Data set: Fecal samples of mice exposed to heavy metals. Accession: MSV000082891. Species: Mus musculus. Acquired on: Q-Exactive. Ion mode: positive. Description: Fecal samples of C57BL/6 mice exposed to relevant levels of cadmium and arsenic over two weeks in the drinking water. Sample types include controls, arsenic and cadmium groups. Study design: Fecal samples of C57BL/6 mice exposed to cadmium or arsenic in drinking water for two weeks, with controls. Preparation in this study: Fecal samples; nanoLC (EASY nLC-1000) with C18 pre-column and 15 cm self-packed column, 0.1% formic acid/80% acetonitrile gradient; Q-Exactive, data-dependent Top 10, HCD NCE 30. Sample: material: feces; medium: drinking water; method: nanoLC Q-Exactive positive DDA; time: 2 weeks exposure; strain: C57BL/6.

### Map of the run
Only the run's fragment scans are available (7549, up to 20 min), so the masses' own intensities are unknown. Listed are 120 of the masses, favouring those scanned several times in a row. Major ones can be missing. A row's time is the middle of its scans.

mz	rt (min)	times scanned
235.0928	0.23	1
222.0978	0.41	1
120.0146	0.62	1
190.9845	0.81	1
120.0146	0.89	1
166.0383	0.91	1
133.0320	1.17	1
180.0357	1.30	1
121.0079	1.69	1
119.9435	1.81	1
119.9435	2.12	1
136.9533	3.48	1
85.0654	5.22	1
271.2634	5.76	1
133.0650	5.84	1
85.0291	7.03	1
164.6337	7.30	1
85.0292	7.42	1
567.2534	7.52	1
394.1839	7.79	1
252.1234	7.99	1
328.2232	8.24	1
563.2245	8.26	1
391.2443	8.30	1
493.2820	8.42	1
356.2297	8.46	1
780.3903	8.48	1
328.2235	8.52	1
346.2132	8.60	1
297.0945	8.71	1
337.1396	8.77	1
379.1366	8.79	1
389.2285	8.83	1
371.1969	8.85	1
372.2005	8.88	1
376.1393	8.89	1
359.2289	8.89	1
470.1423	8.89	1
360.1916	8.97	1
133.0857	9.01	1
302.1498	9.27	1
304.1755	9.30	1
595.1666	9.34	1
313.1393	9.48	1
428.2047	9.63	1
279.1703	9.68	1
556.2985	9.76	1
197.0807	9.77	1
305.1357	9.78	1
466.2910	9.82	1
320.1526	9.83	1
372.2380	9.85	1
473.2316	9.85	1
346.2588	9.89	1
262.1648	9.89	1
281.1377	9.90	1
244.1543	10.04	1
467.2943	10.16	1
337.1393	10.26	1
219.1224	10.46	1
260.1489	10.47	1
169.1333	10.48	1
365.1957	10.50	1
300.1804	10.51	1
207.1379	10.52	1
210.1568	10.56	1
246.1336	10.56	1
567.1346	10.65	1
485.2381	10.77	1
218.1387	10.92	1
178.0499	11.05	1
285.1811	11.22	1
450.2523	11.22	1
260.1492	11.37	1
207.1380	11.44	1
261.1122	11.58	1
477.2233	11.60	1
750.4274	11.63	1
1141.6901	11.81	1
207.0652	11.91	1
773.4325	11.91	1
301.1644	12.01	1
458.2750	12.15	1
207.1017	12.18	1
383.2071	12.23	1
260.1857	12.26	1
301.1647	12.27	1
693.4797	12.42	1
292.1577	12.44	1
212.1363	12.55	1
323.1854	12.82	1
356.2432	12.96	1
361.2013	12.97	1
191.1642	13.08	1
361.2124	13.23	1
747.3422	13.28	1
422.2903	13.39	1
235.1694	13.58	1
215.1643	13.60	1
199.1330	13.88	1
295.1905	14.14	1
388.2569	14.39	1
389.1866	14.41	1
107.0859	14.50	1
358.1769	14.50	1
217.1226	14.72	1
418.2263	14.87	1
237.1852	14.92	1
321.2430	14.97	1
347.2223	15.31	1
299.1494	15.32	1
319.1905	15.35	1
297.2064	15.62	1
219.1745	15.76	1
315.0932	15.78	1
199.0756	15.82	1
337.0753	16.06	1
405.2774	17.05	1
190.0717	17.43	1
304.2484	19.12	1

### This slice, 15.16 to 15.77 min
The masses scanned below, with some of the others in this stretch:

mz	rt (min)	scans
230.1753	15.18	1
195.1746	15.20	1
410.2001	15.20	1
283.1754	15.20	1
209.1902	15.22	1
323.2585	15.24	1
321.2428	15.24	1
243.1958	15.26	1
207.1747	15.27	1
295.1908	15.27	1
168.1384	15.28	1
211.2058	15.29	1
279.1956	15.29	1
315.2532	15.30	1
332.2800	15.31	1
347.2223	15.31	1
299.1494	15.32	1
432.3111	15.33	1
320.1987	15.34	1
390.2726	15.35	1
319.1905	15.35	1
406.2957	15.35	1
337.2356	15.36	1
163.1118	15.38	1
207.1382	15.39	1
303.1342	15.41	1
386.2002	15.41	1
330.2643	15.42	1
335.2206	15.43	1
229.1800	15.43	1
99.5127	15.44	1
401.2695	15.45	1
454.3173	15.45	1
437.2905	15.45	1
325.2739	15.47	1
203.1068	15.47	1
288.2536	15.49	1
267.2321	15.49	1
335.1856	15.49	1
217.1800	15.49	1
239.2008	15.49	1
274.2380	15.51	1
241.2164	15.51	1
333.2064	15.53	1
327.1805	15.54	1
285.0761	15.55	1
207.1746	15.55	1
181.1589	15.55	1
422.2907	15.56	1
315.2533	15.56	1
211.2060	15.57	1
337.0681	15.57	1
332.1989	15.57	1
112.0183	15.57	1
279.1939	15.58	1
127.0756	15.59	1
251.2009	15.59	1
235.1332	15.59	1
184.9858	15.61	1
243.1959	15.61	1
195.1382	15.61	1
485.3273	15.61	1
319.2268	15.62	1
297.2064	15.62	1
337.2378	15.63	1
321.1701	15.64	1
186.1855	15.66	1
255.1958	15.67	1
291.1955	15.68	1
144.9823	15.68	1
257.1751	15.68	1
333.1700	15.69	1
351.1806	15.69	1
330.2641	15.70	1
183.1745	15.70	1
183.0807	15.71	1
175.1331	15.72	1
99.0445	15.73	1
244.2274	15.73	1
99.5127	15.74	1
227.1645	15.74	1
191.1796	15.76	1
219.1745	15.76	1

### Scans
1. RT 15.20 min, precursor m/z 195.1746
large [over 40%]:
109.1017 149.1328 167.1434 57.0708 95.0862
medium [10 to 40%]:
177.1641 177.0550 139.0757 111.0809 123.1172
Likely formula C13H22O ([M+H]+, ion C13H23O+).
Assigned peaks: 57.0708 C4H9+; 95.0862 C7H11+; 109.1017 C8H13+ (C5H10O lost); 111.0809 C7H11O+ (C6H12 lost); 123.1172 C9H15+ (C4H8O lost); 149.1328 C11H17+ (C2H6O lost); 167.1434 C11H19O+ (C2H4 lost); 177.1641 C13H21+ (H2O lost)

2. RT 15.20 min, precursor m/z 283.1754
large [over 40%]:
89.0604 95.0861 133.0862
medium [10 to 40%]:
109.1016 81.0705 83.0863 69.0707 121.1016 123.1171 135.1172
Formula candidates: C12H27O7+, score 0.84. If right, neutral C12H26O7, [M+H]+. Assuming C12H27O7+: fragments: 135.1172 C10H15+, 133.0862 C6H13O3+, 123.1171 C9H15+, 121.1016 C9H13+, 109.1016 C8H13+, 95.0861 C7H11+, 89.0604 C4H9O2+, 83.0863 C6H11+, 81.0705 C6H9+, 69.0707 C5H9+.

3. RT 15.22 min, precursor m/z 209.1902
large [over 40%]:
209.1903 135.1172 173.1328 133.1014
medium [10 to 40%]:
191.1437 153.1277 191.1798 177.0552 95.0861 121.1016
Composition C14H25O+; not identified further.
Assigned peaks: 95.0861 C7H11+; 121.1016 C9H13+ (C5H12O lost); 135.1172 C10H15+ (C4H10O lost); 153.1277 C10H17O+ (C4H8 lost); 191.1798 C14H23+ (H2O lost); 209.1903 precursor

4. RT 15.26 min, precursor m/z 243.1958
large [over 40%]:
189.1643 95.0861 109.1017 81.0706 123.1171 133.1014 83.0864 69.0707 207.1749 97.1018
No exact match. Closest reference: 16-hydroxypalmitic acid, O=C(O)CCCCCCCCCCCCCCCO ([M+H]+ 273.2424), shifted by -30.0470 (-C2H6). Ion C14H27O3+, neutral C14H26O3. The formula is firmer than the structure.
Assigned peaks: 69.0707 C5H9+; 81.0706 C6H9+; 83.0864 C6H11+; 95.0861 C7H11+; 97.1018 C7H13+; 109.1017 C8H13+; 123.1171 C9H15+; 133.1014 C10H13+; 189.1643 C14H21+ (3 H2O lost); 207.1749 C14H23O+ (2 H2O lost)

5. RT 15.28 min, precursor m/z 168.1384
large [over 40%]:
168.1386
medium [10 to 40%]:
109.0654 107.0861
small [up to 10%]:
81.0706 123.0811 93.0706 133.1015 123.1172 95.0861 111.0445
Composition C10H18NO+; not identified further.
Assigned peaks: 81.0706 C6H9+ (C4H9NO lost); 93.0706 C7H9+ (C3H9NO lost); 95.0861 C7H11+ (C3H7NO lost); 107.0861 C8H11+ (C2H7NO lost); 109.0654 C7H9O+ (C3H9N lost); 123.0811 C8H11O+ (C2H7N lost); 123.1172 C9H15+ (CH3NO lost); 133.1015 C10H13+ (H2O + NH3 lost); 168.1386 precursor

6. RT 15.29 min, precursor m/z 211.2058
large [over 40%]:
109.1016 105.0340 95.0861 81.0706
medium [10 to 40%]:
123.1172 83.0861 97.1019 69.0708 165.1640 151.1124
Likely formula C14H26O ([M+H]+, ion C14H27O+).
Assigned peaks: 69.0708 C5H9+; 81.0706 C6H9+; 83.0861 C6H11+; 95.0861 C7H11+; 97.1019 C7H13+; 109.1016 C8H13+; 123.1172 C9H15+ (C5H12O lost); 165.1640 C12H21+ (C2H6O lost)

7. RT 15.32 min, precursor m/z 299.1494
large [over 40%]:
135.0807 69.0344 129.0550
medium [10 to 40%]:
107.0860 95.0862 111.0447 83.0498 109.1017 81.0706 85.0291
Likely formula C15H22O6 ([M+H]+, ion C15H23O6+).
Possible structures for C15H22O6 [M+H]+ (probability): Cc1ccc(C2OCC(O)C(C(O)C(O)CO)O2)cc1C (0.14); Cc1ccc(C2OC(CO)C(O)C(C(O)CO)O2)cc1C (0.11); Cc1ccc(C2OCC(O)C(C(O)C(O)CO)O2)c(C)c1 (0.05); other (0.70)
Assigned peaks: 69.0344 C4H5O+; 81.0706 C6H9+; 83.0498 C5H7O+; 85.0291 C4H5O2+; 95.0862 C7H11+; 107.0860 C8H11+; 109.1017 C8H13+; 111.0447 C6H7O2+; 129.0550 C6H9O3+; 135.0807 C9H11O+

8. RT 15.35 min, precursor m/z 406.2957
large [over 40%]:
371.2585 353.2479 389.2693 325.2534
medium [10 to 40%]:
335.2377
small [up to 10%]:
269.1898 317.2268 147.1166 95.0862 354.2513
Composition C24H40NO4+; not identified further. Likely class: Steroids and steroid derivatives.
Assigned peaks: 325.2534 C23H33O+; 335.2377 C24H31O+; 353.2479 C24H33O2+ (2 H2O + NH3 lost); 371.2585 C24H35O3+ (H2O + NH3 lost); 389.2693 C24H37O4+ (NH3 lost)

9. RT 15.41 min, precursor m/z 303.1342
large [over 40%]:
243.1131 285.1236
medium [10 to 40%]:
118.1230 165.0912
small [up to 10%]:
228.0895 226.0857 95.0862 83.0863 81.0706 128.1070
Likely formula C16H18N2O4 ([M+H]+, ion C16H19N2O4+).
Possible structures for C16H18N2O4 [M+H]+ (probability): C=CC1=C(C)C(=CC2=C(C)C(CCC(=O)O)C(=O)N2)NC1=O (0.07); C=CC1=C(C)C(=O)NC1=CC1=C(C)C(CCC(=O)O)C(=O)N1 (0.05); other (0.88)
Assigned peaks: 81.0706 C6H9+; 83.0863 C6H11+; 95.0862 C7H11+; 128.1070 C7H14NO+; 165.0912 C10H13O2+; 243.1131 C14H15N2O2+ (C2H4O2 lost); 285.1236 C16H17N2O3+ (H2O lost)

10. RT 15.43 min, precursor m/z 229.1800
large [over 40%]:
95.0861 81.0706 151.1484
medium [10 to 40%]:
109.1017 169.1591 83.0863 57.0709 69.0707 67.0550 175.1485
Composition C13H25O3+; not identified further.
Assigned peaks: 57.0709 C4H9+; 67.0550 C5H7+; 69.0707 C5H9+; 81.0706 C6H9+; 83.0863 C6H11+; 95.0861 C7H11+; 109.1017 C8H13+; 151.1484 C11H19+ (C2H6O3 lost); 169.1591 C11H21O+ (C2H4O2 lost); 175.1485 C13H19+ (3 H2O lost)

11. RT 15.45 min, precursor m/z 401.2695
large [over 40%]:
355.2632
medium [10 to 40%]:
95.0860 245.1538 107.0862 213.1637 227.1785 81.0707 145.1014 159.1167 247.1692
Likely formula C25H40O6 ([M+H-2H2O]+, ion C25H37O4+). Likely class: Steroids and steroid derivatives.
Possible structures for C25H40O6 [M+H-2H2O]+ (probability): CC(CCC(=O)O)C1CCC2C3C(O)CC4CC(OC=O)CCC4(C)C3CC(O)C12C (in silico) (0.13); other (0.87)
Assigned peaks: 81.0707 C6H9+; 95.0860 C7H11+; 107.0862 C8H11+; 145.1014 C11H13+; 159.1167 C12H15+; 213.1637 C16H21+; 245.1538 C16H21O2+; 247.1692 C16H23O2+; 355.2632 C24H35O2+ (CH2O2 lost)

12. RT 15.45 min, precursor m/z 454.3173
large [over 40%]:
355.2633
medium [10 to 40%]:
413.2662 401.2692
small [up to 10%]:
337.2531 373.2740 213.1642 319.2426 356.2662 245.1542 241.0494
Elutes with scan 11, and together they fit one molecule, C25H40O6, as [M+H-2H2O]+ there and [M+NH4]+ here. The ion is then C25H44NO6+.
Possible structures for C25H40O6 [M+NH4]+ (probability): CC(CCC(=O)O)C1CCC2C3C(O)CC4CC(OC=O)CCC4(C)C3CC(O)C12C (in silico) (0.08); CC(CC(C(=O)O)C(=O)O)C1CCC2C3CCC4CC(O)CCC4(C)C3CC(O)C12C (0.06); other (0.86)
Assigned peaks: 213.1642 C16H21+; 319.2426 C24H31+; 337.2531 C24H33O+; 355.2633 C24H35O2+; 373.2740 C24H37O3+; 401.2692 C25H37O4+ (2 H2O + NH3 lost)

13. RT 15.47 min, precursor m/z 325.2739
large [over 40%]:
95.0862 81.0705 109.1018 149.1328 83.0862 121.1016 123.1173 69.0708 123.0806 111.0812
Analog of FA 16:1; mass difference +70.0419, +C4H6O. Formula C20H36O3, [M+H]+. The formula is firmer than the structure.
Assigned peaks: 69.0708 C5H9+; 81.0705 C6H9+; 83.0862 C6H11+; 95.0862 C7H11+; 109.1018 C8H13+; 111.0812 C7H11O+; 121.1016 C9H13+; 123.1173 C9H15+; 149.1328 C11H17+

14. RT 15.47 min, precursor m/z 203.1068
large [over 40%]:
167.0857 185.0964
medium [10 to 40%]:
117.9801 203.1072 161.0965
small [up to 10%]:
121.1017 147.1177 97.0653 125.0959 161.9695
Composition C13H15O2+; not identified further.
Assigned peaks: 97.0653 C6H9O+; 121.1017 C9H13+ (C4H2O2 lost); 147.1177 C11H15+ (C2O2 lost); 161.0965 C11H13O+ (C2H2O lost); 167.0857 C13H11+ (2 H2O lost); 185.0964 C13H13O+ (H2O lost); 203.1072 precursor

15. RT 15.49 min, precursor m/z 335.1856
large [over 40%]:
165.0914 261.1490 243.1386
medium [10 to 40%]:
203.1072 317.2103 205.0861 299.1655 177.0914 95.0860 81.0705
Composition C19H27O5+; not identified further.
Assigned peaks: 81.0705 C6H9+; 95.0860 C7H11+; 165.0914 C10H13O2+; 177.0914 C11H13O2+; 203.1072 C13H15O2+; 205.0861 C12H13O3+; 243.1386 C16H19O2+ (C3H8O3 lost); 261.1490 C16H21O3+ (C3H6O2 lost); 299.1655 C19H23O3+ (2 H2O lost)

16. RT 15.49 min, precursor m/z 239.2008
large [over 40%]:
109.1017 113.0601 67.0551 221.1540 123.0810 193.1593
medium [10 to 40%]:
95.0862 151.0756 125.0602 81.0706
Composition C15H27O2+; not identified further.
Assigned peaks: 67.0551 C5H7+; 81.0706 C6H9+; 95.0862 C7H11+; 109.1017 C8H13+; 113.0601 C6H9O2+; 123.0810 C8H11O+; 125.0602 C7H9O2+; 193.1593 C13H21O+ (C2H6O lost)

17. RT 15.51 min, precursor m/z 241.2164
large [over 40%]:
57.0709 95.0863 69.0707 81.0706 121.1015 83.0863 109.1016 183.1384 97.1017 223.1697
Composition C15H29O2+; not identified further.
Assigned peaks: 57.0709 C4H9+; 69.0707 C5H9+; 81.0706 C6H9+; 83.0863 C6H11+; 95.0863 C7H11+; 97.1017 C7H13+; 109.1016 C8H13+; 121.1015 C9H13+; 183.1384 C11H19O2+ (C4H10 lost)

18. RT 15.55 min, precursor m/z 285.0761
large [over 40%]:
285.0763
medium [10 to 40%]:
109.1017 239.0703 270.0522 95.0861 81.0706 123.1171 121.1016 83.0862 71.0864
Ion formula probably C16H13O5+.

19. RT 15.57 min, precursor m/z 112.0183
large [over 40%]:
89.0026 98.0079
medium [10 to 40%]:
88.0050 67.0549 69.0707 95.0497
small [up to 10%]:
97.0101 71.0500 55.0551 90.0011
No confident match or formula.

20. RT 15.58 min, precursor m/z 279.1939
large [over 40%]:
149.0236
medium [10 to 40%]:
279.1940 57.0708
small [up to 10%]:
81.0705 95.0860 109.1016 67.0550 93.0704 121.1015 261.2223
Composition C17H27O3+; not identified further.

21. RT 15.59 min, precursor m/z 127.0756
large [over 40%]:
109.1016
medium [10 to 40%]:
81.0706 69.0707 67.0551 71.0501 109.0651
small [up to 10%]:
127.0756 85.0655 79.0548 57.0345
Likely formula C7H10O2 ([M+H]+, ion C7H11O2+).
Assigned peaks: 57.0345 C3H5O+ (C4H6O lost); 67.0551 C5H7+ (C2H4O2 lost); 69.0707 C5H9+ (C2H2O2 lost); 71.0501 C4H7O+ (C3H4O lost); 79.0548 C6H7+ (CH4O2 lost); 81.0706 C6H9+ (CH2O2 lost); 85.0655 C5H9O+ (C2H2O lost); 109.0651 C7H9O+ (H2O lost); 127.0756 precursor

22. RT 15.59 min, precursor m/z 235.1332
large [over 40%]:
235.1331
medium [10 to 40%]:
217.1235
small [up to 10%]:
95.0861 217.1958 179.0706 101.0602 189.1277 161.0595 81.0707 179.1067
Composition C14H19O3+; not identified further.
Assigned peaks: 81.0707 C6H9+; 95.0861 C7H11+; 101.0602 C5H9O2+; 161.0595 C10H9O2+ (C4H10O lost); 179.0706 C10H11O3+ (C4H8 lost); 179.1067 C11H15O2+ (C3H4O lost); 189.1277 C13H17O+ (CH2O2 lost); 217.1235 C14H17O2+ (H2O lost); 235.1331 precursor

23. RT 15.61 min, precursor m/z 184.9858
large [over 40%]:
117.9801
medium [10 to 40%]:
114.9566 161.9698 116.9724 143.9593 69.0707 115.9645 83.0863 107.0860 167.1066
Unassigned.

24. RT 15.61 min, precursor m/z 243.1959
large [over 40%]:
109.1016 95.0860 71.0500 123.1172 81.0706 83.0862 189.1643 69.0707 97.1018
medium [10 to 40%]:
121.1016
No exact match. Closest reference: FA 18:2;O ([M+H]+ 297.2424), shifted by -54.0470 (-C4H6). Likely C14H26O3, observed as [M+H]+. The link is tentative.
Assigned peaks: 69.0707 C5H9+; 71.0500 C4H7O+; 81.0706 C6H9+; 83.0862 C6H11+; 95.0860 C7H11+; 97.1018 C7H13+; 109.1016 C8H13+; 121.1016 C9H13+; 123.1172 C9H15+; 189.1643 C14H21+ (3 H2O lost)

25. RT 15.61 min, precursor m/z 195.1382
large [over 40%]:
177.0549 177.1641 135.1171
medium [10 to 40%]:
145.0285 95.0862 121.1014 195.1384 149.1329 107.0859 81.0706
Composition C12H19O2+; not identified further.
Assigned peaks: 81.0706 C6H9+; 95.0862 C7H11+; 107.0859 C8H11+ (C4H8O2 lost); 121.1014 C9H13+ (C3H6O2 lost); 135.1171 C10H15+ (C2H4O2 lost); 149.1329 C11H17+ (CH2O2 lost); 195.1384 precursor

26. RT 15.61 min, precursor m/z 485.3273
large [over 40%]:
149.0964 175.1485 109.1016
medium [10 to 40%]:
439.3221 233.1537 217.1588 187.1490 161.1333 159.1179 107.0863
Likely formula C30H44O5 ([M+H]+, ion C30H45O5+). Likely class: Prenol lipids.
Assigned peaks: 107.0863 C8H11+; 109.1016 C8H13+; 149.0964 C10H13O+; 159.1179 C12H15+; 161.1333 C12H17+; 175.1485 C13H19+; 187.1490 C14H19+; 217.1588 C15H21O+; 233.1537 C15H21O2+; 439.3221 C29H43O3+ (CH2O2 lost)

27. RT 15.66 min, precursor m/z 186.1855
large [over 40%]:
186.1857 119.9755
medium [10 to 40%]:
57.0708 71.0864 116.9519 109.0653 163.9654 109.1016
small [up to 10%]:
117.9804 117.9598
Likely formula C11H23NO ([M+H]+, ion C11H24NO+).

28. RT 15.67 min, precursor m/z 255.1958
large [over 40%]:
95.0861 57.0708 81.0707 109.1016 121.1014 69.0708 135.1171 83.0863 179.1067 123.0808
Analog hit: 8-hydroxy-8-(3-octyloxiran-2-yl)octanoic acid | CCCCCCCCC1OC1C(O)CCCCCCC(=O)O | [M+H-H2O]+ | delta -42.0470 | -C3H6. Ion formula C15H27O3+. Treat the relationship as a lead only.
Assigned peaks: 57.0708 C4H9+; 69.0708 C5H9+; 81.0707 C6H9+; 83.0863 C6H11+; 95.0861 C7H11+; 109.1016 C8H13+; 121.1014 C9H13+; 123.0808 C8H11O+; 135.1171 C10H15+

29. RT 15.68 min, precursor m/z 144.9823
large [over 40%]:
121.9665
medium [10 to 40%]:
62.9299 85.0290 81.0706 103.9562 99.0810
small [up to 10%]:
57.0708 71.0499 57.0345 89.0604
Not annotated.

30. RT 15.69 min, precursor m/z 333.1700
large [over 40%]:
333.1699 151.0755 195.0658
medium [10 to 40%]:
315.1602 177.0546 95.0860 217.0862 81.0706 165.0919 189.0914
Composition C19H25O5+; not identified further.
Assigned peaks: 81.0706 C6H9+; 95.0860 C7H11+; 151.0755 C9H11O2+; 165.0919 C10H13O2+; 177.0546 C10H9O3+; 189.0914 C12H13O2+; 195.0658 C10H11O4+; 217.0862 C13H13O3+; 315.1602 C19H23O4+ (H2O lost); 333.1699 precursor

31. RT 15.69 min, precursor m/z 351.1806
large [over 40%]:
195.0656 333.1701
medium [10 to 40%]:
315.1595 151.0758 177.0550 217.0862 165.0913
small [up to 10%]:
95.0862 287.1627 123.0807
Likely formula C19H26O6 ([M+H]+, ion C19H27O6+).
Assigned peaks: 95.0862 C7H11+; 123.0807 C8H11O+; 151.0758 C9H11O2+; 165.0913 C10H13O2+; 177.0550 C10H9O3+; 195.0656 C10H11O4+; 217.0862 C13H13O3+; 315.1595 C19H23O4+ (2 H2O lost); 333.1701 C19H25O5+ (H2O lost)

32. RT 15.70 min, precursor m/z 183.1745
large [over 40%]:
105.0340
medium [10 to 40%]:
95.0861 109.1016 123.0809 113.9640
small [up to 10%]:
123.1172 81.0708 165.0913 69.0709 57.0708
Ion formula probably C12H23O+. Much of the strong signal is not assigned to this ion.

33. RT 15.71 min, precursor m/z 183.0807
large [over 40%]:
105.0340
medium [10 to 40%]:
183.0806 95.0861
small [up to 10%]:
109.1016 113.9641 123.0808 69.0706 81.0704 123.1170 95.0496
Tentatively Benzophenone, O=C(c1ccccc1)c1ccccc1 or a related isomer (C13H10O, [M+H]+).
Possible structures for C13H10O [M+H]+ (probability): Benzophenone, O=C(c1ccccc1)c1ccccc1 (0.42); other (0.58)
Assigned peaks: 105.0340 C7H5O+ (C6H6 lost); 183.0806 precursor

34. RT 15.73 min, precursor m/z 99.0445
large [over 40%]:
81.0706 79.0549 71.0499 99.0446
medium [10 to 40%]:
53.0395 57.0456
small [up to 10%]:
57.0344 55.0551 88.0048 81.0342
Likely formula C5H6O2 ([M+H]+, ion C5H7O2+).

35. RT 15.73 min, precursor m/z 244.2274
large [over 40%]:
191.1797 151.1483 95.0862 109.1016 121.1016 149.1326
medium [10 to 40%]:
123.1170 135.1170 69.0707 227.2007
Composition C14H30NO2+; not identified further.
Assigned peaks: 69.0707 C5H9+; 95.0862 C7H11+; 109.1016 C8H13+; 121.1016 C9H13+; 123.1170 C9H15+; 149.1326 C11H17+; 151.1483 C11H19+; 191.1797 C14H23+ (2 H2O + NH3 lost); 227.2007 C14H27O2+ (NH3 lost)

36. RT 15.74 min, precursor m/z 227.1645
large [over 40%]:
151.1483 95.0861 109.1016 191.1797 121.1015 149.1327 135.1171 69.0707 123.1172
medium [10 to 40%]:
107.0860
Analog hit: MG 16:1 | [M+H-H2O]+ | delta -84.0939 | -C6H12. Ion formula C13H23O3+. Treat the relationship as a lead only.
Assigned peaks: 69.0707 C5H9+; 95.0861 C7H11+; 107.0860 C8H11+; 109.1016 C8H13+; 121.1015 C9H13+; 123.1172 C9H15+; 135.1171 C10H15+ (C3H8O3 lost); 149.1327 C11H17+ (C2H6O3 lost); 151.1483 C11H19+ (C2H4O3 lost)

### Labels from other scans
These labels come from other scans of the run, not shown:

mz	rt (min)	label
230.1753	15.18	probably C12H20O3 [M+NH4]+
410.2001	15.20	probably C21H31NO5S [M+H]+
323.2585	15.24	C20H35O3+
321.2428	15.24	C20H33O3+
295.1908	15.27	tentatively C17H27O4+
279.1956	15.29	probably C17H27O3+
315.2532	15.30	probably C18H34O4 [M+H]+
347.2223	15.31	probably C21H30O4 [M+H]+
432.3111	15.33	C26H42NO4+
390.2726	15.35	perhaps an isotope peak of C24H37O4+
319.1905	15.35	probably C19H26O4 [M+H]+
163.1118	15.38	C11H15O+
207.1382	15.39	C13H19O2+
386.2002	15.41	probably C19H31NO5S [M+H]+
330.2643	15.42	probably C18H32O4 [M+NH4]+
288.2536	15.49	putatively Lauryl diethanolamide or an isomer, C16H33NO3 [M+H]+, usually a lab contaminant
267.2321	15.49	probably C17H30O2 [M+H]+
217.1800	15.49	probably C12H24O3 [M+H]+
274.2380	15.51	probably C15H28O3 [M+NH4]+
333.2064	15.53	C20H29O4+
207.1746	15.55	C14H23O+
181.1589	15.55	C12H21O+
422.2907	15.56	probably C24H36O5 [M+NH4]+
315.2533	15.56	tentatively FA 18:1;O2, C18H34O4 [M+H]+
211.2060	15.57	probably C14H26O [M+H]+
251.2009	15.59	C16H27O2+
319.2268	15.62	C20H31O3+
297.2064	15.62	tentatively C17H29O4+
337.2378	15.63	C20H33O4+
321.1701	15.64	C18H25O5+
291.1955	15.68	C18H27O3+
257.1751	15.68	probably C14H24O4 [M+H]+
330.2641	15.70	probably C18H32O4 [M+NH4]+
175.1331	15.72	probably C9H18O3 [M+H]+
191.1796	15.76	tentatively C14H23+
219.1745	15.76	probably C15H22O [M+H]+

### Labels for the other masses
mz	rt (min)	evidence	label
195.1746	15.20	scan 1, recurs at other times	probably C13H22O [M+H]+ (perhaps background, or a peak's tail)
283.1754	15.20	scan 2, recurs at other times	unknown (perhaps background, or a peak's tail)
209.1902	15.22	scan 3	C14H25O+
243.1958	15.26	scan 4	probably C14H26O3 [M+H]+
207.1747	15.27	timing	probably [M+H-2H2O]+ of the molecule that gives 243.1958 (C14H26O3)
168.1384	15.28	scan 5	C10H18NO+
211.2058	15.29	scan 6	probably C14H26O [M+H]+
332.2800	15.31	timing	probably [M+NH4]+ of the molecule that gives 315.2532 (C18H34O4)
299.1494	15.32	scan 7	probably C15H22O6 [M+H]+
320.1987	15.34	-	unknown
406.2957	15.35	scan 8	C24H40NO4+
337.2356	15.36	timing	probably [M+Na]+ of the molecule that gives 315.2532 (C18H34O4)
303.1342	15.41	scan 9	probably C16H18N2O4 [M+H]+
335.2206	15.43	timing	probably [M+Na]+ of the molecule that gives 330.2643 (C18H32O4)
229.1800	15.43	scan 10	C13H25O3+
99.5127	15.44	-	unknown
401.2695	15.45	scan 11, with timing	probably [M+H-2H2O]+ of the molecule that gives 454.3173 (C25H40O6)
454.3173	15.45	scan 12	probably C25H40O6 [M+NH4]+
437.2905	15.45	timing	probably [M+H]+ of the molecule that gives 454.3173 (C25H40O6)
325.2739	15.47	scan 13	probably C20H36O3 [M+H]+
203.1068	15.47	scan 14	C13H15O2+
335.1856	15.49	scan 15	C19H27O5+
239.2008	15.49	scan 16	C15H27O2+
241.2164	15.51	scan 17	C15H29O2+
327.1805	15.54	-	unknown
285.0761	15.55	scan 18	tentatively C16H13O5+
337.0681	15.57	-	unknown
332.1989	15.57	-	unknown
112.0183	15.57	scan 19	unknown
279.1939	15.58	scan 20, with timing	probably C17H27O3+, though it may just be [M+Na]+ of the molecule that gives 274.2380 (C15H28O3)
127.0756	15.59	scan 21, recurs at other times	probably C7H10O2 [M+H]+ (perhaps background, or a peak's tail)
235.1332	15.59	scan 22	C14H19O3+
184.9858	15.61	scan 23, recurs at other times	unknown (perhaps background, or a peak's tail)
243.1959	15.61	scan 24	probably C14H26O3 [M+H]+
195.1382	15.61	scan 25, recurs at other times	C12H19O2+ (perhaps background, or a peak's tail)
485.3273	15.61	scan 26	probably C30H44O5 [M+H]+
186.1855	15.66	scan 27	probably C11H23NO [M+H]+
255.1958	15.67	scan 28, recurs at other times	C15H27O3+ (perhaps background, or a peak's tail)
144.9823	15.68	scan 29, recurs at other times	unknown (perhaps background, or a peak's tail)
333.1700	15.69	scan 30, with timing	probably [M+H-H2O]+ of the molecule that gives 351.1806 (C19H26O6)
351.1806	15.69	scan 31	probably C19H26O6 [M+H]+
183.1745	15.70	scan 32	tentatively C12H23O+ (the spectrum may be mixed)
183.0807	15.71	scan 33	tentatively Benzophenone or an isomer, C13H10O [M+H]+, usually a lab contaminant
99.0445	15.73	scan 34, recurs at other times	probably C5H6O2 [M+H]+ (perhaps background, or a peak's tail)
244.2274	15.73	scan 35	C14H30NO2+
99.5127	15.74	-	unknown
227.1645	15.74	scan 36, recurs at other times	C13H23O3+ (perhaps background, or a peak's tail)

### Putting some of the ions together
- At 15.26 min, 2 masses probably come from one molecule, C14H26O3: 243.1958 [M+H]+ and 207.1747 [M+H-2H2O]+.
- At 15.30 min, 3 masses probably come from one molecule, C18H34O4: 315.2532 [M+H]+, 337.2356 [M+Na]+ and 332.2800 [M+NH4]+.
- At 15.42 min, 2 masses probably come from one molecule, C18H32O4: 330.2643 [M+NH4]+ and 335.2206 [M+Na]+.
- At 15.45 min, 3 masses probably come from one molecule, C25H40O6: 454.3173 [M+NH4]+, 437.2905 [M+H]+ and 401.2695 [M+H-2H2O]+.
- At 15.69 min, 2 masses probably come from one molecule, C19H26O6: 351.1806 [M+H]+ and 333.1700 [M+H-H2O]+.